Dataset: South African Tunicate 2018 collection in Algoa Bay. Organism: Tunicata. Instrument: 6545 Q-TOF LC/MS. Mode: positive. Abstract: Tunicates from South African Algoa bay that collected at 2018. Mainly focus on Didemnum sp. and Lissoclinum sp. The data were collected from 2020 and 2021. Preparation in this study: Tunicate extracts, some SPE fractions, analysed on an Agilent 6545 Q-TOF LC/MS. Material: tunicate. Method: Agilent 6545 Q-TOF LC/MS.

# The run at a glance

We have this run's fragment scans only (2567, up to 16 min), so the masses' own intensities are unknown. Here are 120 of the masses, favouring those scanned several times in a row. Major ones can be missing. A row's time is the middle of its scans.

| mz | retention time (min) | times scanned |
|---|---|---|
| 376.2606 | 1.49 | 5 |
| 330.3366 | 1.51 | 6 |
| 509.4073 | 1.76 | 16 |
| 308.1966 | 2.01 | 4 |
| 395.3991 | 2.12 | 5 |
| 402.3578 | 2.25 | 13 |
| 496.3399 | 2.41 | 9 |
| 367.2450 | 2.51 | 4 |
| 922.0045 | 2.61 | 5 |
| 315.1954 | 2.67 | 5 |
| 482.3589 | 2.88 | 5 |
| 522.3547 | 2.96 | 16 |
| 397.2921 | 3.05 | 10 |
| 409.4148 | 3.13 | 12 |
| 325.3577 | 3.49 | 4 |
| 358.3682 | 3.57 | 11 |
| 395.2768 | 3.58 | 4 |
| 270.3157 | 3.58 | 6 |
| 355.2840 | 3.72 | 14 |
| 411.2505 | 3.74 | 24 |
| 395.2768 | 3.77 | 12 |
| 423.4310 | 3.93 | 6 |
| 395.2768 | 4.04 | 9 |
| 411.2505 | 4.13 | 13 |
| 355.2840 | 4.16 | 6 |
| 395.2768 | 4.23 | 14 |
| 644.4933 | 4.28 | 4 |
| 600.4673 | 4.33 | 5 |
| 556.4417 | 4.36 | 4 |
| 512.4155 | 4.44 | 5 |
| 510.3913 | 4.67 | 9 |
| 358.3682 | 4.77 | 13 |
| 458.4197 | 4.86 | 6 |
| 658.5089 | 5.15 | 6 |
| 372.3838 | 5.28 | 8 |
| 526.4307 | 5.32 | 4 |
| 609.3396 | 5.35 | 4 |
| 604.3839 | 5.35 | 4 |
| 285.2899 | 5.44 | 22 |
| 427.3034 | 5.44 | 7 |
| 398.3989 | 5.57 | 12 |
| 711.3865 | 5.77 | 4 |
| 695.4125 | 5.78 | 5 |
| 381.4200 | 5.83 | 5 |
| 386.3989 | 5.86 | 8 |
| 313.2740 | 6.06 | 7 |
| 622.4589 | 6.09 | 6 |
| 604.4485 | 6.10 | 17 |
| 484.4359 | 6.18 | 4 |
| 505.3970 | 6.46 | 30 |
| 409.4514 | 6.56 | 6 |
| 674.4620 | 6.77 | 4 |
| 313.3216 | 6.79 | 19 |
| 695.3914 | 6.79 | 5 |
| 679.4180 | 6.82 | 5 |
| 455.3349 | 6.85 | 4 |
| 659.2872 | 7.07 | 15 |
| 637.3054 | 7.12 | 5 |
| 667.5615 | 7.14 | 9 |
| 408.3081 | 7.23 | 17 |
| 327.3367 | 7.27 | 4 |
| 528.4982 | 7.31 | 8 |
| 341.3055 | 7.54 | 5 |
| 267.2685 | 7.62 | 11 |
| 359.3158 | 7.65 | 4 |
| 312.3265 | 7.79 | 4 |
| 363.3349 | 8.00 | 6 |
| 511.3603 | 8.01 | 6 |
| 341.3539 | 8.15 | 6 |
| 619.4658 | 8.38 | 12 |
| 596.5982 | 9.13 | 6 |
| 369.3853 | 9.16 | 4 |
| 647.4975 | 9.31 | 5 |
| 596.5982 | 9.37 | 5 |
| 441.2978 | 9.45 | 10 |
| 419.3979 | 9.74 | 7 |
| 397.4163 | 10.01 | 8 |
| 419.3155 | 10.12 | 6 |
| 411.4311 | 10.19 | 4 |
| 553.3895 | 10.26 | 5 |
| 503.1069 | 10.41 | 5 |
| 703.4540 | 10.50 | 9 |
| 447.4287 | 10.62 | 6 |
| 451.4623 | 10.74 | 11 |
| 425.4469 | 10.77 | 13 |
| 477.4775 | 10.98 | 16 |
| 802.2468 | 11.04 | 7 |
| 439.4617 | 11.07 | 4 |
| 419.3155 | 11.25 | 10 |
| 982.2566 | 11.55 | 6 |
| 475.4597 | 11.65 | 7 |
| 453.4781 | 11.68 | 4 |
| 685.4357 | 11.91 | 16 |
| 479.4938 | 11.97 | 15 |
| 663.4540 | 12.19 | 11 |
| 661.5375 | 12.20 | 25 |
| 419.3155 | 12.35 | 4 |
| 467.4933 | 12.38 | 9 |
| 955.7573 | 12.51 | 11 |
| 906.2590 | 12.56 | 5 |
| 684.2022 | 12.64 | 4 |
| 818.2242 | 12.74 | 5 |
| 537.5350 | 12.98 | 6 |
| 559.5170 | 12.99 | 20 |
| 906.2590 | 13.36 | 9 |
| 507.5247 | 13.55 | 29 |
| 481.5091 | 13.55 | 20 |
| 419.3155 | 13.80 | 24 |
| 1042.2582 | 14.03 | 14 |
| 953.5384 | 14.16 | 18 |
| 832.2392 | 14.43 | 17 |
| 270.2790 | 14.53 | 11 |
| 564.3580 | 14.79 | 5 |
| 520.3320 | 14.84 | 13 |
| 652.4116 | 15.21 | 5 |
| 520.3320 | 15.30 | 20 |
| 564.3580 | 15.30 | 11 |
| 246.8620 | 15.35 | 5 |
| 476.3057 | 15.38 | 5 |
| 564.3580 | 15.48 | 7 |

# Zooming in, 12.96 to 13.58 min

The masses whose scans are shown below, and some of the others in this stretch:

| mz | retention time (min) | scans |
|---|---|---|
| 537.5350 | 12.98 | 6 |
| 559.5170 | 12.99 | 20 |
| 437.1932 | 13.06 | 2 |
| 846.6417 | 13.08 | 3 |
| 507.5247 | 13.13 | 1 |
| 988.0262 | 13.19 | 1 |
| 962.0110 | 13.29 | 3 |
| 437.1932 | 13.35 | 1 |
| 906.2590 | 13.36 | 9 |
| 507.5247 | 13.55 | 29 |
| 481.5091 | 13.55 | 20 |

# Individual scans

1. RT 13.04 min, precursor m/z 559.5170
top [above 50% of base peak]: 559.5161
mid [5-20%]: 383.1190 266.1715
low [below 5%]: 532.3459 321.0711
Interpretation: The ion is C34H68N2NaO2+. Another ion of the same compound would help confirm this.

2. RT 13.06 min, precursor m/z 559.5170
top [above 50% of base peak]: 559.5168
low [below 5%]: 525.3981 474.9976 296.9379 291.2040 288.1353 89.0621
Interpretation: The ion is C34H68N2NaO2+. Another ion of the same compound would help confirm this.

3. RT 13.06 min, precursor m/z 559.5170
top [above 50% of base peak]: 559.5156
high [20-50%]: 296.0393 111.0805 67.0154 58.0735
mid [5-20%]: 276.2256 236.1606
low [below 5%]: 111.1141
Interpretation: Tentative composition C34H68N2NaO2+. Another ion of the same compound would help confirm this. Estimated probability 0.71.
Fragment ions:
559.5156 C34H68N2NaO2+ (precursor)
236.1606 C12H23NNaO2+
111.0805 C7H11O+
67.0154 C2H4NaO+

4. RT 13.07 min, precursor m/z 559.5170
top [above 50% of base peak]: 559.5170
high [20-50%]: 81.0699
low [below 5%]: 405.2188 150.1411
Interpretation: Tentatively N-[2-(hexadecanoylamino)ethyl]hexadecanamide, CCCCCCCCCCCCCCCC(=O)NCCNC(=O)CCCCCCCCCCCCCCC or a related isomer (C34H68N2O2, [M+Na]+). Estimated probability 0.60. Class: Fatty Acyls. Another ion of the same compound would help confirm this.
Fragment ions:
559.5170 C34H68N2NaO2+ (precursor)
81.0699 C6H9+

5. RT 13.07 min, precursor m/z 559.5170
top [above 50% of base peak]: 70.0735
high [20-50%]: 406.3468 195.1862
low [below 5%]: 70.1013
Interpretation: The ion is C34H68N2NaO2+. Another ion of the same compound would help confirm this. Some main peaks are unassigned, so the spectrum may be mixed.

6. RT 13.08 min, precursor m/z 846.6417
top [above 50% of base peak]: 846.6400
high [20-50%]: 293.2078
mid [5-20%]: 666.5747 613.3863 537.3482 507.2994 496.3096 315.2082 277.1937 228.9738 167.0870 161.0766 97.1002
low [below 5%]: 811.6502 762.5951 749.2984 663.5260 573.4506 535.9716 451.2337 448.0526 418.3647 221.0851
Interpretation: Losses from the precursor: C6H12O6 to 666.5747. By mass alone: 97.1002 C7H13+.

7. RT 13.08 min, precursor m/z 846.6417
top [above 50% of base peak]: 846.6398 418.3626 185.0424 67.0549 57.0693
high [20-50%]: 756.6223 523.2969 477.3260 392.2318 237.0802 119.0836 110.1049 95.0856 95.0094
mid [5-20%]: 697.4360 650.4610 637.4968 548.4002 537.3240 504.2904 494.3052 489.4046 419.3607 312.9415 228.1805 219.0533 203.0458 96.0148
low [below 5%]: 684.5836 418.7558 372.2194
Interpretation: By mass alone: 95.0856 C7H11+, 67.0549 C5H7+, 57.0693 C4H9+.

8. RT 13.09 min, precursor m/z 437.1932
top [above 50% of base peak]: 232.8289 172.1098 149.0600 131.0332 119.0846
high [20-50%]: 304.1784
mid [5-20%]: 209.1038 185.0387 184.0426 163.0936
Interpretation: Tentative composition C24H30NaO6+. Estimated probability 0.60.
Fragment ions:
304.1784 C20H25NaO+•
149.0600 C9H9O2+
131.0332 C5H7O4+
119.0846 C9H11+
Candidates for C24H30O6 [M+Na]+, with the chance of each:
CCCc1cc2c(cc1COCCOCc1cc3c(cc1CCC)OCO3)OCO2, p=0.10
not listed, p=0.90

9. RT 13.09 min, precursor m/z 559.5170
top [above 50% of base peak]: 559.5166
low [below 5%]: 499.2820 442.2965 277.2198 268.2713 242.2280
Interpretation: The ion is C34H68N2NaO2+. Another ion of the same compound would help confirm this.

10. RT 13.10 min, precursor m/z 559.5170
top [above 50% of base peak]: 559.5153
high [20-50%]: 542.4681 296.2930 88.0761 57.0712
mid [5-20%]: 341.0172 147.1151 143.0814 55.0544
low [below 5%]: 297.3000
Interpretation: Tentatively N-[2-(hexadecanoylamino)ethyl]hexadecanamide, CCCCCCCCCCCCCCCC(=O)NCCNC(=O)CCCCCCCCCCCCCCC or a related isomer (C34H68N2O2, [M+Na]+). Estimated probability 0.61. Class: Fatty Acyls. Another ion of the same compound would help confirm this.
Fragment ions:
559.5153 C34H68N2NaO2+ (precursor)
296.2930 C19H38NO+
143.0814 C6H11N2O2+
88.0761 C4H10NO+
55.0544 C4H7+

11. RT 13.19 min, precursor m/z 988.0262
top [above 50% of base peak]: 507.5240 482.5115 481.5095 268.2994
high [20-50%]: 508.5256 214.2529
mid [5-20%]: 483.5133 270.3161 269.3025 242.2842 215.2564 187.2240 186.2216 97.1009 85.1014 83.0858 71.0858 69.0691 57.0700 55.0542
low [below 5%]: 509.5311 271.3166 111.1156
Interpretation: By mass alone: 97.1009 C7H13+, 85.1014 C6H13+, 83.0858 C6H11+, 71.0858 C5H11+, 69.0691 C5H9+, 57.0700 C4H9+, 55.0542 C4H7+.

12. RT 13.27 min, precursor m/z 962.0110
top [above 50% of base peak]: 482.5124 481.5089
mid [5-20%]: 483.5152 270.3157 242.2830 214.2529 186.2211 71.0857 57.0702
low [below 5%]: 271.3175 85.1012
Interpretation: Tentative composition C62H129N4O2+. Another ion of the same compound would help confirm this. Estimated probability 0.53.
Fragment ions:
481.5089 C31H65N2O+
270.3157 C18H40N+
242.2830 C16H36N+
214.2529 C14H32N+
186.2211 C12H28N+
85.1012 C6H13+
71.0857 C5H11+
57.0702 C4H9+

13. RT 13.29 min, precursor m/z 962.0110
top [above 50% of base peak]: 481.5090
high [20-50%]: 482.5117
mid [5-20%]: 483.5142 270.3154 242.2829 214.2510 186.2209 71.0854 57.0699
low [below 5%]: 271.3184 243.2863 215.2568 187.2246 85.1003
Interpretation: Possibly a dimer of the ion at 481.5090. By mass alone: 71.0854 C5H11+, 57.0699 C4H9+.

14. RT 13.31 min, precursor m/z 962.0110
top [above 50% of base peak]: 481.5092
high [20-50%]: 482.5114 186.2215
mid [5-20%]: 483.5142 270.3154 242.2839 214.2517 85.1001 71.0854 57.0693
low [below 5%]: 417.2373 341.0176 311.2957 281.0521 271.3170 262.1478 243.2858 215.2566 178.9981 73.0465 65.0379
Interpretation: Possibly a dimer of the ion at 481.5092. By mass alone: 71.0854 C5H11+, 57.0693 C4H9+.

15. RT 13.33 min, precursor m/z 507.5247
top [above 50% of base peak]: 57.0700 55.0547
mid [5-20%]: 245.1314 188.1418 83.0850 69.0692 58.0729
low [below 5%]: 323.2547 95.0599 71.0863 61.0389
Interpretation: The ion is C33H67N2O+. This scan alone may not settle the call. Estimated probability 0.95.
Fragment ions:
95.0599 C5H7N2+
83.0850 C6H11+
69.0692 C5H9+
57.0700 C4H9+
55.0547 C4H7+

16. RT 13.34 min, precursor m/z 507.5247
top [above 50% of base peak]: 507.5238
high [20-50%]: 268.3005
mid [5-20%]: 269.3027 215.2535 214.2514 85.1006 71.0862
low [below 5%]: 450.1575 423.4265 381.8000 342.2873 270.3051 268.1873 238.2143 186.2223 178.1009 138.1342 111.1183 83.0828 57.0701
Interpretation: Ion C33H67N2O+, likely [M+H]+ of C33H66N2O; structure open. This scan alone may not settle the call. Estimated probability 0.92.
Fragment ions:
507.5238 C33H67N2O+ (precursor)
268.3005 C18H38N+
214.2514 C14H32N+
186.2223 C12H28N+
85.1006 C6H13+
71.0862 C5H11+
57.0701 C4H9+
Candidates for C33H66N2O [M+H]+, with the chance of each:
CCCCCCCCC=CCCCCCCCCNC(=O)NCCCCCCCCCCCCCC (in silico), p=0.19
not listed, p=0.81

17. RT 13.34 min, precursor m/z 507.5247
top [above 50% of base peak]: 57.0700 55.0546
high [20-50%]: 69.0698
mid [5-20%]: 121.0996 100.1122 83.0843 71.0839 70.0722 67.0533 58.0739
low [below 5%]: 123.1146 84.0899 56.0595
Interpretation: The ion is C33H67N2O+. This scan alone may not settle the call. Estimated probability 0.95.
Fragment ions:
100.1122 C6H14N+
69.0698 C5H9+
67.0533 C5H7+
57.0700 C4H9+
55.0546 C4H7+

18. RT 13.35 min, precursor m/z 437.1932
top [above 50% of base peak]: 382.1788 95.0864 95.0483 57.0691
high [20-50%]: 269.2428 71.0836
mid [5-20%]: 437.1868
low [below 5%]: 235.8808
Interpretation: [M+Na]+ of C24H30O6; best candidate, uncertain: Eplerenone, COC(=O)C1CC2=CC(=O)CCC2(C)C23OC2CC2(C)C(CCC24CCC(=O)O4)C13. Estimated probability 0.56.
Fragment ions:
382.1788 C23H26O5+•
95.0864 C7H11+
95.0483 C6H7O+
57.0691 C4H9+
Candidates for C24H30O6 [M+Na]+, with the chance of each:
Eplerenone, COC(=O)C1CC2=CC(=O)CCC2(C)C23OC2CC2(C)C(CCC24CCC(=O)O4)C13, p=0.56
not listed, p=0.44

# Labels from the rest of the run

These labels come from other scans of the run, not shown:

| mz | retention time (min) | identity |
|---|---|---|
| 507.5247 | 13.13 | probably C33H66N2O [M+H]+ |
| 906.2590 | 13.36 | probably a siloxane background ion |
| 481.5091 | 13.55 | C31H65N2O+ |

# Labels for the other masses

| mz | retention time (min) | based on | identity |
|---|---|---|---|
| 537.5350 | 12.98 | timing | probably [M+H]+ of the molecule that gives 559.5170 (tentatively N-[2-(hexadecanoylamino)ethyl]hexadecanamide or an isomer), usually a lab contaminant |
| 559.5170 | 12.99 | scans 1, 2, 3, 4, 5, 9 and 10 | tentatively N-[2-(hexadecanoylamino)ethyl]hexadecanamide or an isomer, C34H68N2O2 [M+Na]+, usually a lab contaminant |
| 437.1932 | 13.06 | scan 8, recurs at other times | tentatively C24H30NaO6+ (perhaps background, or a peak's tail) |
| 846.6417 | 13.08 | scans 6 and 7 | unknown |
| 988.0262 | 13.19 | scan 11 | unknown |
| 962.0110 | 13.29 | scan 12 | tentatively C62H129N4O2+ |
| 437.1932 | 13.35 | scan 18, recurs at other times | tentatively Eplerenone, C24H30O6 [M+Na]+ (perhaps background, or a peak's tail) |
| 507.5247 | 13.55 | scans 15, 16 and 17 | probably C33H66N2O [M+H]+ |

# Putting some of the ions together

- At 12.99 min, 2 masses probably come from one molecule, tentatively N-[2-(hexadecanoylamino)ethyl]hexadecanamide or an isomer (C34H68N2O2), usually a lab contaminant: 559.5170 [M+Na]+ and 537.5350 [M+H]+.